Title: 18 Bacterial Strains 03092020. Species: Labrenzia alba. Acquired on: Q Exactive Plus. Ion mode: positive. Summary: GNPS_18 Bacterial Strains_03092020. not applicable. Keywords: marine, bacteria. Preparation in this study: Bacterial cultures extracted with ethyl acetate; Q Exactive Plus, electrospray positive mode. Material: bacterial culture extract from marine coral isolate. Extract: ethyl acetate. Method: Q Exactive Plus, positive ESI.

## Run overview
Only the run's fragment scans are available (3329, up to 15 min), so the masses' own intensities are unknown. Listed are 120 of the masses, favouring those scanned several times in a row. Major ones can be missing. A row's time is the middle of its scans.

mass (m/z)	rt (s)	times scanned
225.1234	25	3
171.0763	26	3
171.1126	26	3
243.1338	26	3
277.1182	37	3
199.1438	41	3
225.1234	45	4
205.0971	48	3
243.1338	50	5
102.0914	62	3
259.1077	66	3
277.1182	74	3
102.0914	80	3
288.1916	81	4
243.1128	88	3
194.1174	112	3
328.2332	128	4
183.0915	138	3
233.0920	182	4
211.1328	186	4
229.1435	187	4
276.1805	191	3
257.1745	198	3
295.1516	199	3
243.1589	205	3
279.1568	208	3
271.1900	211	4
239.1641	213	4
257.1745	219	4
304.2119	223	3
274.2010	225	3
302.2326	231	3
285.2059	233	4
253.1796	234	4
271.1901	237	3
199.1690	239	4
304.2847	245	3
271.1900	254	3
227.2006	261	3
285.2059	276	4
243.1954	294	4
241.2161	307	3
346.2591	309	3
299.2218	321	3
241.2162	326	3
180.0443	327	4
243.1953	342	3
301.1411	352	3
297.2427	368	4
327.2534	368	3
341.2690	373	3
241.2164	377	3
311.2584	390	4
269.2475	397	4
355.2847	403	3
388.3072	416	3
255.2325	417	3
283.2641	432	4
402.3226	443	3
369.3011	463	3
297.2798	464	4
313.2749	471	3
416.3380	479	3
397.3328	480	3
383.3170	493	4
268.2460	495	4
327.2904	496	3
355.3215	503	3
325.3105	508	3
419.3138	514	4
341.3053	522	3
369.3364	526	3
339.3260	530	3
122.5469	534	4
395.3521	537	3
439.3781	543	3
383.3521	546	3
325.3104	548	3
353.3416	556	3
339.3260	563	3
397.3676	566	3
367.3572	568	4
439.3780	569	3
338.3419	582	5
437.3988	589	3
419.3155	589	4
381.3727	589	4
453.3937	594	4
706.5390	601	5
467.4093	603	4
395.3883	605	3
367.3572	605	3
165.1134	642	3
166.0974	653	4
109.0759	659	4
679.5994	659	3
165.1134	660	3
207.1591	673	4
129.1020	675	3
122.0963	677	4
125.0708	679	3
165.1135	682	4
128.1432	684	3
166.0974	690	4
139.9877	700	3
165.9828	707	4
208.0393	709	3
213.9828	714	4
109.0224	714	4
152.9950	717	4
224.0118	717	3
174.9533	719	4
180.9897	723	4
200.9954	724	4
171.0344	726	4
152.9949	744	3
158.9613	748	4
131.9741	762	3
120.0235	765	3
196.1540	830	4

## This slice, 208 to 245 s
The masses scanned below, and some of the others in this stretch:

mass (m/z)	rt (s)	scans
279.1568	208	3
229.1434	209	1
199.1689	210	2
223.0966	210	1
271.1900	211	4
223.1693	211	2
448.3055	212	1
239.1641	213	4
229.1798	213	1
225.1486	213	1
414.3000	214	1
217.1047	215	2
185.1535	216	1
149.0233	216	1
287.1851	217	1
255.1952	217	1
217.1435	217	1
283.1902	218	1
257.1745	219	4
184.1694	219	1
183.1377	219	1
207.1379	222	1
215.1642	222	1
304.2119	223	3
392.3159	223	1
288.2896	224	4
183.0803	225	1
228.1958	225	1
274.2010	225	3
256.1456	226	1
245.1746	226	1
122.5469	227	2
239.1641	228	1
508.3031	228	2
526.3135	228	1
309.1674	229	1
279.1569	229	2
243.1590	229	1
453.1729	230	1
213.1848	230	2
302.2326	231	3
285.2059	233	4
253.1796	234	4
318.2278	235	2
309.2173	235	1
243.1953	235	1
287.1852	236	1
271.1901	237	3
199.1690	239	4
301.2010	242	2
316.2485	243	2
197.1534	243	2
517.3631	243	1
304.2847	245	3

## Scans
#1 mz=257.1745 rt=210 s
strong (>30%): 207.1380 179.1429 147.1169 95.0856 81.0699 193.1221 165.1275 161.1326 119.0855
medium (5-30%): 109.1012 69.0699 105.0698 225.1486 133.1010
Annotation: Ion formula C14H25O4+; adduct and structure open. Confidence 1.00.
Fragment ions: 225.1486 C13H21O3+ (CH4O lost) | 207.1380 C13H19O2+ | 193.1221 C12H17O2+ | 179.1429 C12H19O+ (C2H6O3 lost) | 165.1275 C11H17O+ (C3H8O3 lost) | 161.1326 C12H17+ | 147.1169 C11H15+ | 133.1010 C10H13+ | 119.0855 C9H11+ | 109.1012 C8H13+ | 105.0698 C8H9+ | 95.0856 C7H11+ | 81.0699 C6H9+ | 69.0699 C5H9+

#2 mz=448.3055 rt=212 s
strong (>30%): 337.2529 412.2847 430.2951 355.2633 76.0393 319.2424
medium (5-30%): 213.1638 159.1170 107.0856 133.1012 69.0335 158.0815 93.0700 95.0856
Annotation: glycocholic acid, C26H43NO6, [M+H-H2O]+, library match (level 2). SMILES CC(CCC(O)=NCC(=O)O)C1CCC2C3C(O)CC4CC(O)CCC4(C)C3CC(O)C12C The spectrum does not separate it from glycohyocholic acid (CC(CCC(=O)NCC(=O)O)C1CCC2C3C(O)C(O)C4CC(O)CCC4(C)C3CCC12C). Belongs to Lipids and lipid-like molecules / Steroids and steroid derivatives.
Fragment ions: 430.2951 C26H40NO4+ (H2O lost) | 412.2847 C26H38NO3+ (2 H2O lost) | 355.2633 C24H35O2+ (C2H7NO3 lost) | 337.2529 C24H33O+ | 319.2424 C24H31+ | 213.1638 C16H21+ | 159.1170 C12H15+ | 158.0815 C7H12NO3+ | 133.1012 C10H13+ | 107.0856 C8H11+ | 95.0856 C7H11+ | 93.0700 C7H9+ | 76.0393 C2H6NO2+

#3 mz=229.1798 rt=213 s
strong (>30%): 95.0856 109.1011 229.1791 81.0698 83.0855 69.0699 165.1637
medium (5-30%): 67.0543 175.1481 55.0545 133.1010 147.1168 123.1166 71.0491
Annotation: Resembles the [M+H]+ spectrum of 12-Hydroxy lauric acid (O=C(O)CCCCCCCCCCCO, m/z 217.1798); the precursor differs by +C. That gives C13H24O3 ([M+H]+). The link is tentative.
Fragment ions: 229.1791 C13H25O3+ precursor | 175.1481 C13H19+ (3 H2O lost) | 147.1168 C11H15+ | 133.1010 C10H13+ | 123.1166 C9H15+ | 109.1011 C8H13+ | 95.0856 C7H11+ | 83.0855 C6H11+ | 81.0698 C6H9+ | 71.0491 C4H7O+ | 69.0699 C5H9+ | 67.0543 C5H7+ | 55.0545 C4H7+

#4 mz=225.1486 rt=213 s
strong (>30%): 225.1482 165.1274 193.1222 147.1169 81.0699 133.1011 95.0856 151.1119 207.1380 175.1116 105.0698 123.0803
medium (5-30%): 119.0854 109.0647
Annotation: Ion formula C13H21O3+; adduct and structure open. Confidence 1.00.
Fragment ions: 225.1482 C13H21O3+ precursor | 207.1380 C13H19O2+ (H2O lost) | 193.1222 C12H17O2+ (CH4O lost) | 175.1116 C12H15O+ | 165.1274 C11H17O+ (C2H4O2 lost) | 151.1119 C10H15O+ (C3H6O2 lost) | 147.1169 C11H15+ (C2H6O3 lost) | 133.1011 C10H13+ (C3H8O3 lost) | 123.0803 C8H11O+ | 119.0854 C9H11+ | 109.0647 C7H9O+ | 105.0698 C8H9+ | 95.0856 C7H11+ | 81.0699 C6H9+

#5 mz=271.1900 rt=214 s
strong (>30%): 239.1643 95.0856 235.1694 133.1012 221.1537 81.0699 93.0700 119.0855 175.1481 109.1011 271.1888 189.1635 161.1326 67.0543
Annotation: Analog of Nephrosteranic acid (CCCCCCCCCCCC1OC(=O)C(C)C1C(=O)O); mass difference -28.0313, -C2H4. That gives C15H26O4 ([M+H]+). The formula is firmer than the structure.
Fragment ions: 271.1888 C15H27O4+ precursor | 235.1694 C15H23O2+ (2 H2O lost) | 189.1635 C14H21+ | 175.1481 C13H19+ | 161.1326 C12H17+ | 133.1012 C10H13+ | 119.0855 C9H11+ | 109.1011 C8H13+ | 95.0856 C7H11+ | 93.0700 C7H9+ | 81.0699 C6H9+ | 67.0543 C5H7+

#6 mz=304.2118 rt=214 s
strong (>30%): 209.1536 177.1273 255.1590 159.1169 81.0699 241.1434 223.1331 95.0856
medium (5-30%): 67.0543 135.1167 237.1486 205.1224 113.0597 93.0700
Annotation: Likely formula C15H26O5 ([M+NH4]+, ion C15H30NO5+). Confidence 0.97.
Fragment ions: 255.1590 C14H23O4+ | 241.1434 C13H21O4+ | 237.1486 C14H21O3+ | 223.1331 C13H19O3+ | 209.1536 C13H21O2+ | 205.1224 C13H17O2+ | 177.1273 C12H17O+ | 159.1169 C12H15+ | 135.1167 C10H15+ | 113.0597 C6H9O2+ | 95.0856 C7H11+ | 93.0700 C7H9+ | 81.0699 C6H9+ | 67.0543 C5H7+

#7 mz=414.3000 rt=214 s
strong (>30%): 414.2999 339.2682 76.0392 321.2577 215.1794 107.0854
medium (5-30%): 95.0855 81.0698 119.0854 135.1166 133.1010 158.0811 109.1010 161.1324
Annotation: Ion formula C26H40NO3+; adduct and structure open. Confidence 1.00. Class: Steroids and steroid derivatives.
Fragment ions: 414.2999 C26H40NO3+ precursor | 339.2682 C24H35O+ (C2H5NO2 lost) | 321.2577 C24H33+ (C2H7NO3 lost) | 215.1794 C16H23+ | 161.1324 C12H17+ | 158.0811 C7H12NO3+ | 135.1166 C10H15+ | 133.1010 C10H13+ | 119.0854 C9H11+ | 109.1010 C8H13+ | 107.0854 C8H11+ | 95.0855 C7H11+ | 81.0698 C6H9+ | 76.0392 C2H6NO2+

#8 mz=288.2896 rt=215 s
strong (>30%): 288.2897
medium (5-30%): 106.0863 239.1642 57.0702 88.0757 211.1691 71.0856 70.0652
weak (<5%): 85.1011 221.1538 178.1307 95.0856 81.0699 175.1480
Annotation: Ion formula C17H38NO2+; adduct and structure open. Confidence 0.99.
Fragment ions: 288.2897 C17H38NO2+ precursor | 95.0856 C7H11+ | 85.1011 C6H13+ | 81.0699 C6H9+ | 71.0856 C5H11+ | 57.0702 C4H9+

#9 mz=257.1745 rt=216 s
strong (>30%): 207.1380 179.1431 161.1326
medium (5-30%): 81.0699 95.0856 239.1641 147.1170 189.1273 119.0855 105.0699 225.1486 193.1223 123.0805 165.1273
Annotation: Likely formula C14H24O4 ([M+H]+, ion C14H25O4+). Confidence 0.95.
Fragment ions: 239.1641 C14H23O3+ (H2O lost) | 225.1486 C13H21O3+ (CH4O lost) | 207.1380 C13H19O2+ | 193.1223 C12H17O2+ | 189.1273 C13H17O+ | 179.1431 C12H19O+ (C2H6O3 lost) | 165.1273 C11H17O+ (C3H8O3 lost) | 161.1326 C12H17+ | 147.1170 C11H15+ | 123.0805 C8H11O+ | 119.0855 C9H11+ | 105.0699 C8H9+ | 95.0856 C7H11+ | 81.0699 C6H9+

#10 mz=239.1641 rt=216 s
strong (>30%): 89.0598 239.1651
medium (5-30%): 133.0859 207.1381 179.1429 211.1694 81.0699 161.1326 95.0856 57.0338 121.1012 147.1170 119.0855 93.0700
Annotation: Ion formula C14H23O3+; adduct and structure open. Confidence 1.00.
Fragment ions: 239.1651 C14H23O3+ precursor | 211.1694 C13H23O2+ (CO lost) | 207.1381 C13H19O2+ (CH4O lost) | 179.1429 C12H19O+ (C2H4O2 lost) | 161.1326 C12H17+ (C2H6O3 lost) | 147.1170 C11H15+ (C3H8O3 lost) | 119.0855 C9H11+ | 95.0856 C7H11+ | 93.0700 C7H9+ | 81.0699 C6H9+ | 57.0338 C3H5O+

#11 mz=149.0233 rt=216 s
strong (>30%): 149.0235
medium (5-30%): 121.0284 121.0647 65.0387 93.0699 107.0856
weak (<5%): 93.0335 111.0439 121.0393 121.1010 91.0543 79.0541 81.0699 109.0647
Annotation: Ion formula C8H5O3+; adduct and structure open. Confidence 1.00.
Fragment ions: 149.0235 C8H5O3+ precursor | 121.0284 C7H5O2+ (CO lost) | 93.0335 C6H5O+ (C2O2 lost) | 65.0387 C5H5+ (C3O3 lost)

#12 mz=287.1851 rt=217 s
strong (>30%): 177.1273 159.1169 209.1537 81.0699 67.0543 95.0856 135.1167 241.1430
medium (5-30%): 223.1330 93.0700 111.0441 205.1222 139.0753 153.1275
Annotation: Likely formula C15H26O5 ([M+H]+, ion C15H27O5+). Confidence 0.94.
Fragment ions: 241.1430 C13H21O4+ (C2H6O lost) | 223.1330 C13H19O3+ | 209.1537 C13H21O2+ (C2H6O3 lost) | 205.1222 C13H17O2+ | 177.1273 C12H17O+ | 159.1169 C12H15+ | 153.1275 C10H17O+ | 139.0753 C8H11O2+ | 135.1167 C10H15+ | 111.0441 C6H7O2+ | 95.0856 C7H11+ | 93.0700 C7H9+ | 81.0699 C6H9+ | 67.0543 C5H7+

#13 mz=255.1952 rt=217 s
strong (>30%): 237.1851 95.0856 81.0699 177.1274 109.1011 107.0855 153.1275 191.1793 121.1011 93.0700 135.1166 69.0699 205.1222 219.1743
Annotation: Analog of 1-methyl-4-(6-methylhept-5-en-2-yl)-2,3-dioxabicyclo[2.2.2]oct-5-ene (CC(C)=CCCC(C)C12C=CC(C)(CC1)OO2); mass difference +18.0106, +H2O. That gives C15H27O3+. Treat the relationship as a lead only.
Fragment ions: 237.1851 C15H25O2+ (H2O lost) | 219.1743 C15H23O+ (2 H2O lost) | 191.1793 C14H23+ (CH2O2 + H2O lost) | 177.1274 C12H17O+ | 153.1275 C10H17O+ | 135.1166 C10H15+ | 109.1011 C8H13+ | 107.0855 C8H11+ | 95.0856 C7H11+ | 93.0700 C7H9+ | 81.0699 C6H9+ | 69.0699 C5H9+

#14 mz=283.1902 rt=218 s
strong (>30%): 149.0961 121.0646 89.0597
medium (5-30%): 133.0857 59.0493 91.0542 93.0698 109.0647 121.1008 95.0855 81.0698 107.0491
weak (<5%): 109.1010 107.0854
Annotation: Likely formula C16H26O4 ([M+H]+, ion C16H27O4+). Confidence 0.95.
Fragment ions: 149.0961 C10H13O+ | 121.0646 C8H9O+ | 109.1010 C8H13+ | 109.0647 C7H9O+ | 107.0854 C8H11+ | 107.0491 C7H7O+ | 95.0855 C7H11+ | 93.0698 C7H9+ | 91.0542 C7H7+ | 81.0698 C6H9+ | 59.0493 C3H7O+

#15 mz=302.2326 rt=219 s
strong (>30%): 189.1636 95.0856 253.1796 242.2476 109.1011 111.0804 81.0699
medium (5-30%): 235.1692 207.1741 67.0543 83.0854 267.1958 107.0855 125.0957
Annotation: Ion formula C16H32NO4+; adduct and structure open. Confidence 1.00.
Fragment ions: 267.1958 C16H27O3+ (H2O + NH3 lost) | 253.1796 C15H25O3+ | 235.1692 C15H23O2+ | 207.1741 C14H23O+ | 189.1636 C14H21+ | 125.0957 C8H13O+ | 111.0804 C7H11O+ | 109.1011 C8H13+ | 107.0855 C8H11+ | 95.0856 C7H11+ | 83.0854 C6H11+ | 81.0699 C6H9+ | 67.0543 C5H7+

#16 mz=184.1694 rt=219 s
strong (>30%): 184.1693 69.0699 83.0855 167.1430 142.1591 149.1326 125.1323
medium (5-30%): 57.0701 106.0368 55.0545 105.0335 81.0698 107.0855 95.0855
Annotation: Ion formula C11H22NO+; adduct and structure open. Confidence 0.99.
Fragment ions: 184.1693 C11H22NO+ precursor | 167.1430 C11H19O+ (NH3 lost) | 149.1326 C11H17+ (H2O + NH3 lost) | 142.1591 C9H20N+ (C2H2O lost) | 125.1323 C9H17+ (C2H5NO lost) | 107.0855 C8H11+ | 95.0855 C7H11+ (C4H11NO lost) | 83.0855 C6H11+ | 81.0698 C6H9+ | 69.0699 C5H9+ | 57.0701 C4H9+ | 55.0545 C4H7+
Candidates for C11H23NO2 [M+H-H2O]+, with the chance of each: 3-hydroxyundecanamide, CCCCCCCCC(O)CC(N)=O 0.23 | other 0.77

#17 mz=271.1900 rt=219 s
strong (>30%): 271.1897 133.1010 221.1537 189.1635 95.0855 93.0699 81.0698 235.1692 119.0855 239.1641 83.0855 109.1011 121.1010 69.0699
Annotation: Ion formula C15H27O4+; adduct and structure open. Confidence 1.00. Class: Fatty Acyls.
Fragment ions: 271.1897 C15H27O4+ precursor | 239.1641 C14H23O3+ (CH4O lost) | 235.1692 C15H23O2+ (2 H2O lost) | 221.1537 C14H21O2+ | 189.1635 C14H21+ | 133.1010 C10H13+ | 119.0855 C9H11+ | 109.1011 C8H13+ | 95.0855 C7H11+ | 93.0699 C7H9+ | 83.0855 C6H11+ | 81.0698 C6H9+ | 69.0699 C5H9+

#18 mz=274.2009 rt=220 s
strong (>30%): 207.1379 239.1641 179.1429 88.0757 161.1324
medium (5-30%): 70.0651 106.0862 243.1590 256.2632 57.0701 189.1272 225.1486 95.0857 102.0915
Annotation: Ion formula C14H28NO4+; adduct and structure open. Confidence 1.00.
Fragment ions: 243.1590 C13H23O4+ (CH5N lost) | 239.1641 C14H23O3+ (H2O + NH3 lost) | 225.1486 C13H21O3+ | 207.1379 C13H19O2+ | 189.1272 C13H17O+ | 179.1429 C12H19O+ | 161.1324 C12H17+ | 95.0857 C7H11+ | 57.0701 C4H9+

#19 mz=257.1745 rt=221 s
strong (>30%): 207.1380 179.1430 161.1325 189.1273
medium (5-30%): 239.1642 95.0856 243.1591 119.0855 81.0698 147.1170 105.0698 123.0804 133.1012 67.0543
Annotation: Likely formula C14H24O4 ([M+H]+, ion C14H25O4+). Confidence 0.96.
Fragment ions: 243.1591 C13H23O4+ (CH2 lost) | 239.1642 C14H23O3+ (H2O lost) | 207.1380 C13H19O2+ | 189.1273 C13H17O+ | 179.1430 C12H19O+ (C2H6O3 lost) | 161.1325 C12H17+ | 147.1170 C11H15+ | 133.1012 C10H13+ | 123.0804 C8H11O+ | 119.0855 C9H11+ | 105.0698 C8H9+ | 95.0856 C7H11+ | 81.0698 C6H9+ | 67.0543 C5H7+

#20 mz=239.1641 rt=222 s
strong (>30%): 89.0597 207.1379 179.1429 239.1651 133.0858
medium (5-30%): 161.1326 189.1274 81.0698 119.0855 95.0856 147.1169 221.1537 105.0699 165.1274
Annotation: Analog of Methyl jasmonate (CCC=CCC1C(=O)CCC1CC(=O)OC); mass difference +14.0157, +CH2. That gives C14H22O3 ([M+H]+). The formula is firmer than the structure.
Fragment ions: 239.1651 C14H23O3+ precursor | 221.1537 C14H21O2+ (H2O lost) | 207.1379 C13H19O2+ (CH4O lost) | 189.1274 C13H17O+ | 179.1429 C12H19O+ (C2H4O2 lost) | 165.1274 C11H17O+ (C3H6O2 lost) | 161.1326 C12H17+ (C2H6O3 lost) | 147.1169 C11H15+ (C3H8O3 lost) | 119.0855 C9H11+ | 105.0699 C8H9+ | 95.0856 C7H11+ | 81.0698 C6H9+

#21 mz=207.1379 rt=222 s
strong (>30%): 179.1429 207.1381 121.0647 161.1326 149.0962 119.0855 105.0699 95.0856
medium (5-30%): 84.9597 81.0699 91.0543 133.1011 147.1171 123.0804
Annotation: Ion formula C13H19O2+; adduct and structure open. Confidence 1.00.
Fragment ions: 207.1381 C13H19O2+ precursor | 179.1429 C12H19O+ (CO lost) | 161.1326 C12H17+ (CH2O2 lost) | 149.0962 C10H13O+ (C3H6O lost) | 147.1171 C11H15+ (C2H4O2 lost) | 133.1011 C10H13+ (C3H6O2 lost) | 123.0804 C8H11O+ (C5H8O lost) | 121.0647 C8H9O+ (C5H10O lost) | 119.0855 C9H11+ (C4H8O2 lost) | 105.0699 C8H9+ | 95.0856 C7H11+ | 91.0543 C7H7+ | 81.0699 C6H9+

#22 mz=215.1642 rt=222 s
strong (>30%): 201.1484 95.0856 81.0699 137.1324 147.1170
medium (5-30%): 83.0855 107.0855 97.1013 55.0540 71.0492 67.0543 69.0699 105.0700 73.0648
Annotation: Likely formula C12H22O3 ([M+H]+, ion C12H23O3+). Confidence 0.98.
Fragment ions: 201.1484 C11H21O3+ (CH2 lost) | 147.1170 C11H15+ | 137.1324 C10H17+ (C2H6O3 lost) | 107.0855 C8H11+ | 105.0700 C8H9+ | 97.1013 C7H13+ | 95.0856 C7H11+ | 83.0855 C6H11+ | 81.0699 C6H9+ | 73.0648 C4H9O+ | 71.0492 C4H7O+ | 69.0699 C5H9+ | 67.0543 C5H7+ | 55.0540 C4H7+

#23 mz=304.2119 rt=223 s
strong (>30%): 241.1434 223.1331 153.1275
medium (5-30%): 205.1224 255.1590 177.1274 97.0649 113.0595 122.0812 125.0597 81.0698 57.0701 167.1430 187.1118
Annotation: Likely formula C15H26O5 ([M+NH4]+, ion C15H30NO5+). Confidence 0.96.
Fragment ions: 255.1590 C14H23O4+ | 241.1434 C13H21O4+ | 223.1331 C13H19O3+ | 205.1224 C13H17O2+ | 187.1118 C13H15O+ | 177.1274 C12H17O+ | 167.1430 C11H19O+ | 153.1275 C10H17O+ | 125.0597 C7H9O2+ | 113.0595 C6H9O2+ | 97.0649 C6H9O+ | 81.0698 C6H9+ | 57.0701 C4H9+

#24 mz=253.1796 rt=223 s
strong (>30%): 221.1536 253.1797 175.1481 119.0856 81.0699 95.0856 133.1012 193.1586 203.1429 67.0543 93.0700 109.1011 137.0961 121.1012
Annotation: Ion formula C15H25O3+; adduct and structure open. Confidence 1.00.
Fragment ions: 253.1797 C15H25O3+ precursor | 221.1536 C14H21O2+ (CH4O lost) | 203.1429 C14H19O+ | 193.1586 C13H21O+ (C2H4O2 lost) | 175.1481 C13H19+ (C2H6O3 lost) | 137.0961 C9H13O+ | 133.1012 C10H13+ | 119.0856 C9H11+ | 109.1011 C8H13+ | 95.0856 C7H11+ | 93.0700 C7H9+ | 81.0699 C6H9+ | 67.0543 C5H7+

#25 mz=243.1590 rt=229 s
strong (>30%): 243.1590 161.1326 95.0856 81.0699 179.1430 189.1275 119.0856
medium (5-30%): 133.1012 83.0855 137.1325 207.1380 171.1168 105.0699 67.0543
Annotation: Ion formula C13H23O4+; adduct and structure open. Confidence 1.00. Class: Fatty Acyls.
Fragment ions: 243.1590 C13H23O4+ precursor | 207.1380 C13H19O2+ (2 H2O lost) | 189.1275 C13H17O+ (3 H2O lost) | 179.1430 C12H19O+ (CH2O2 + H2O lost) | 171.1168 C13H15+ | 161.1326 C12H17+ | 137.1325 C10H17+ | 133.1012 C10H13+ | 119.0856 C9H11+ | 105.0699 C8H9+ | 95.0856 C7H11+ | 83.0855 C6H11+ | 81.0699 C6H9+ | 67.0543 C5H7+

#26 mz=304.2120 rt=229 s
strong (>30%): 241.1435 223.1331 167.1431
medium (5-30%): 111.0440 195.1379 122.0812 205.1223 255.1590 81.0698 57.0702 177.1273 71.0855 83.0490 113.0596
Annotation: Likely formula C15H26O5 ([M+NH4]+, ion C15H30NO5+). Confidence 0.95.
Fragment ions: 255.1590 C14H23O4+ | 241.1435 C13H21O4+ | 223.1331 C13H19O3+ | 205.1223 C13H17O2+ | 195.1379 C12H19O2+ | 177.1273 C12H17O+ | 167.1431 C11H19O+ | 113.0596 C6H9O2+ | 111.0440 C6H7O2+ | 83.0490 C5H7O+ | 81.0698 C6H9+ | 71.0855 C5H11+ | 57.0702 C4H9+

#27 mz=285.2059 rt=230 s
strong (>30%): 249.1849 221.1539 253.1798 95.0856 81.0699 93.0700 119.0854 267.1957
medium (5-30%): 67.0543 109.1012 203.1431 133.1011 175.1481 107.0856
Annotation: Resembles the [M+H-H2O]+ spectrum of FA 18:2;O3 (m/z 311.2217); the precursor differs by -C2H2. Ion formula C16H29O4+. Treat the relationship as a lead only.
Fragment ions: 267.1957 C16H27O3+ (H2O lost) | 249.1849 C16H25O2+ (2 H2O lost) | 133.1011 C10H13+ | 119.0854 C9H11+ | 109.1012 C8H13+ | 107.0856 C8H11+ | 95.0856 C7H11+ | 93.0700 C7H9+ | 81.0699 C6H9+ | 67.0543 C5H7+

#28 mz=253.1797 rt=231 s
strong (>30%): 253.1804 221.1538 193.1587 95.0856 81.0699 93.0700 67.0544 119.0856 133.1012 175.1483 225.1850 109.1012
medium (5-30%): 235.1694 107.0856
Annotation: Ion formula C15H25O3+; adduct and structure open. Confidence 1.00.
Fragment ions: 253.1804 C15H25O3+ precursor | 235.1694 C15H23O2+ (H2O lost) | 225.1850 C14H25O2+ (CO lost) | 221.1538 C14H21O2+ (CH4O lost) | 193.1587 C13H21O+ (C2H4O2 lost) | 175.1483 C13H19+ (C2H6O3 lost) | 133.1012 C10H13+ | 119.0856 C9H11+ | 109.1012 C8H13+ | 107.0856 C8H11+ | 95.0856 C7H11+ | 93.0700 C7H9+ | 81.0699 C6H9+ | 67.0544 C5H7+

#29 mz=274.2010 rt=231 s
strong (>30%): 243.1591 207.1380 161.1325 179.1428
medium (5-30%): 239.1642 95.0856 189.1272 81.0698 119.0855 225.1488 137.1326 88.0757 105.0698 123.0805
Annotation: Ion formula C14H28NO4+; adduct and structure open. Confidence 1.00.
Fragment ions: 243.1591 C13H23O4+ (CH5N lost) | 239.1642 C14H23O3+ (H2O + NH3 lost) | 225.1488 C13H21O3+ | 207.1380 C13H19O2+ | 189.1272 C13H17O+ | 179.1428 C12H19O+ | 161.1325 C12H17+ | 137.1326 C10H17+ | 123.0805 C8H11O+ | 119.0855 C9H11+ | 105.0698 C8H9+ | 95.0856 C7H11+ | 81.0698 C6H9+

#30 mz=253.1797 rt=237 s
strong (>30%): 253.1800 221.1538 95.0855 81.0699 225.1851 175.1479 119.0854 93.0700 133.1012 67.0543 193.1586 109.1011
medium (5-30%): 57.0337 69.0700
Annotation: Ion formula C15H25O3+; adduct and structure open. Confidence 1.00.
Fragment ions: 253.1800 C15H25O3+ precursor | 225.1851 C14H25O2+ (CO lost) | 221.1538 C14H21O2+ (CH4O lost) | 193.1586 C13H21O+ (C2H4O2 lost) | 175.1479 C13H19+ (C2H6O3 lost) | 133.1012 C10H13+ | 119.0854 C9H11+ | 109.1011 C8H13+ | 95.0855 C7H11+ | 93.0700 C7H9+ | 81.0699 C6H9+ | 69.0700 C5H9+ | 67.0543 C5H7+ | 57.0337 C3H5O+

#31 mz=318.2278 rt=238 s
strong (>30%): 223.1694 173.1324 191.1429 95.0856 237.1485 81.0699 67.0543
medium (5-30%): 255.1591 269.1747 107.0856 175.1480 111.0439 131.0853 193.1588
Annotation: Likely formula C16H28O5 ([M+NH4]+, ion C16H32NO5+). Confidence 0.96.
Fragment ions: 269.1747 C15H25O4+ | 255.1591 C14H23O4+ | 237.1485 C14H21O3+ | 223.1694 C14H23O2+ | 193.1588 C13H21O+ | 191.1429 C13H19O+ | 175.1480 C13H19+ | 173.1324 C13H17+ | 131.0853 C10H11+ | 111.0439 C6H7O2+ | 107.0856 C8H11+ | 95.0856 C7H11+ | 81.0699 C6H9+ | 67.0543 C5H7+

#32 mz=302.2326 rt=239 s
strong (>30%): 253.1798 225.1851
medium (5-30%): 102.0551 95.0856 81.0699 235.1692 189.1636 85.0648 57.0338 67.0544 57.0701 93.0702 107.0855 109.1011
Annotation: Likely formula C16H28O4 ([M+NH4]+, ion C16H32NO4+). Confidence 0.95.
Fragment ions: 253.1798 C15H25O3+ | 235.1692 C15H23O2+ | 225.1851 C14H25O2+ (C2H7NO2 lost) | 189.1636 C14H21+ | 109.1011 C8H13+ | 107.0855 C8H11+ | 95.0856 C7H11+ | 93.0702 C7H9+ | 85.0648 C5H9O+ | 81.0699 C6H9+ | 67.0544 C5H7+ | 57.0701 C4H9+ | 57.0338 C3H5O+

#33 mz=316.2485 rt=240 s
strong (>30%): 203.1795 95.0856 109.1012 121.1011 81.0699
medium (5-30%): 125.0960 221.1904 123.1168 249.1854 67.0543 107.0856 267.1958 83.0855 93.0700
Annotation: Ion formula C17H34NO4+; adduct and structure open. Confidence 1.00.
Fragment ions: 267.1958 C16H27O3+ | 249.1854 C16H25O2+ | 221.1904 C15H25O+ | 203.1795 C15H23+ | 125.0960 C8H13O+ | 123.1168 C9H15+ | 109.1012 C8H13+ | 107.0856 C8H11+ | 95.0856 C7H11+ | 93.0700 C7H9+ | 83.0855 C6H11+ | 81.0699 C6H9+ | 67.0543 C5H7+

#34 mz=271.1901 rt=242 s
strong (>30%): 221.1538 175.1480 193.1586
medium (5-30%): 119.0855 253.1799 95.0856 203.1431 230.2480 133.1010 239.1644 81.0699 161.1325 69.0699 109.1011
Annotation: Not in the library, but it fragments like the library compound (CC(C(=O)O)=C1CCC2(C)CCC(O)C(C)C2C1=O) offset by +4.0313 = +H4. Formula C15H26O4, [M+H]+. The link is tentative.
Fragment ions: 253.1799 C15H25O3+ (H2O lost) | 221.1538 C14H21O2+ | 203.1431 C14H19O+ | 193.1586 C13H21O+ (C2H6O3 lost) | 175.1480 C13H19+ | 161.1325 C12H17+ | 133.1010 C10H13+ | 119.0855 C9H11+ | 109.1011 C8H13+ | 95.0856 C7H11+ | 81.0699 C6H9+ | 69.0699 C5H9+

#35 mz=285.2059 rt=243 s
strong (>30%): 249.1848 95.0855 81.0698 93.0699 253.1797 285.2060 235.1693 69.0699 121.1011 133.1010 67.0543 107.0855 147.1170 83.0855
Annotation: Elutes with scan 32, and the two masses fit one molecule, C16H28O4, as [M+NH4]+ there and [M+H]+ here. That would make the ion C16H29O4+.
Fragment ions: 285.2060 C16H29O4+ precursor | 249.1848 C16H25O2+ (2 H2O lost) | 235.1693 C15H23O2+ | 147.1170 C11H15+ | 133.1010 C10H13+ | 107.0855 C8H11+ | 95.0855 C7H11+ | 93.0699 C7H9+ | 83.0855 C6H11+ | 81.0698 C6H9+ | 69.0699 C5H9+ | 67.0543 C5H7+

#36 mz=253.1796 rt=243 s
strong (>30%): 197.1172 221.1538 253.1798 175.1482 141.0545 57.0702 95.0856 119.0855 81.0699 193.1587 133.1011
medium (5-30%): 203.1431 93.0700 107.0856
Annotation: Elutes with scan 34, and together they fit one molecule, C15H26O4, as [M+H]+ there and [M+H-H2O]+ here. That would make the ion C15H25O3+.
Fragment ions: 253.1798 C15H25O3+ precursor | 221.1538 C14H21O2+ (CH4O lost) | 203.1431 C14H19O+ | 197.1172 C11H17O3+ (C4H8 lost) | 193.1587 C13H21O+ (C2H4O2 lost) | 175.1482 C13H19+ (C2H6O3 lost) | 141.0545 C7H9O3+ | 133.1011 C10H13+ | 119.0855 C9H11+ | 107.0856 C8H11+ | 95.0856 C7H11+ | 93.0700 C7H9+ | 81.0699 C6H9+ | 57.0702 C4H9+

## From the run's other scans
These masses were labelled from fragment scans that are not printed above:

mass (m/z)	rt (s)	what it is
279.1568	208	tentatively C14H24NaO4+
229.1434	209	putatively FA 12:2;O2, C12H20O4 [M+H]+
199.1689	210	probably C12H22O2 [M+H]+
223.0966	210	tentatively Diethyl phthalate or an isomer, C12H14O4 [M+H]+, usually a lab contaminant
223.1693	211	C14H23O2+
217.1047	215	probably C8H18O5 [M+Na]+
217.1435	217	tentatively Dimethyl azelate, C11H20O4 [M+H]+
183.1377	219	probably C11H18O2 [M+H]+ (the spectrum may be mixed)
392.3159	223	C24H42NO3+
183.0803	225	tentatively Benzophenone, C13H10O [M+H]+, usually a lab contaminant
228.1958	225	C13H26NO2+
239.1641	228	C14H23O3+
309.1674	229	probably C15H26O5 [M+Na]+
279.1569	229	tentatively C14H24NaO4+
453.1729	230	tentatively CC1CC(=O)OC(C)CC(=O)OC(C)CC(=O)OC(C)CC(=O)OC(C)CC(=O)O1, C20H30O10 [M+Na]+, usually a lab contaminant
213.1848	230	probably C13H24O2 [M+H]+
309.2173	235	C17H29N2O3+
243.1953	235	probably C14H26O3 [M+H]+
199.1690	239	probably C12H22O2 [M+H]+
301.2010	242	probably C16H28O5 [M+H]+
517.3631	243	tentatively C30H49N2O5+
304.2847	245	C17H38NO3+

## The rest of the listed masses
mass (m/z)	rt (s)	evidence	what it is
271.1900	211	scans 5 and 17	probably C15H26O4 [M+H]+
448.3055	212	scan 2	putatively glycocholic acid or an isomer, C26H43NO6 [M+H-H2O]+
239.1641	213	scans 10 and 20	probably C14H22O3 [M+H]+
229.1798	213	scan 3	probably C13H24O3 [M+H]+
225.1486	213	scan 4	C13H21O3+
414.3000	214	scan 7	C26H40NO3+
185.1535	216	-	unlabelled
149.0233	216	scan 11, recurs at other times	C8H5O3+ (perhaps background, or a peak's tail)
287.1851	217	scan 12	probably C15H26O5 [M+H]+
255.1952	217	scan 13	C15H27O3+
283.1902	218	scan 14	probably C16H26O4 [M+H]+
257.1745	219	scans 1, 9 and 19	probably C14H24O4 [M+H]+
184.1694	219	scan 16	C11H22NO+
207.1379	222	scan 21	C13H19O2+
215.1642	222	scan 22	probably C12H22O3 [M+H]+
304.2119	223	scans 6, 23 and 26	probably C15H26O5 [M+NH4]+
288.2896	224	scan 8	C17H38NO2+
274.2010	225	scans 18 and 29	C14H28NO4+
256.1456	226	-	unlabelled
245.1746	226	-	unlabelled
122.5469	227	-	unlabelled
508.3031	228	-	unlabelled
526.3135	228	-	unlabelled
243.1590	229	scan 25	C13H23O4+
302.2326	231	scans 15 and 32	probably C16H28O4 [M+NH4]+
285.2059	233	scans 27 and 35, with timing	probably [M+H]+ of the molecule that gives 302.2326 (C16H28O4)
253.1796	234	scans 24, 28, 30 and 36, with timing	probably [M+H-H2O]+ of the molecule that gives 271.1901 (C15H26O4)
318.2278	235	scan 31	probably C16H28O5 [M+NH4]+
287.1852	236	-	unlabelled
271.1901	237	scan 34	probably C15H26O4 [M+H]+
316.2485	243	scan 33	C17H34NO4+
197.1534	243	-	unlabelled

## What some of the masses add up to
- At 231 s, 2 masses probably come from one molecule, C16H28O4: 302.2326 [M+NH4]+ and 285.2059 [M+H]+.
- At 237 s, 2 masses probably come from one molecule, C15H26O4: 271.1901 [M+H]+ and 253.1796 [M+H-H2O]+.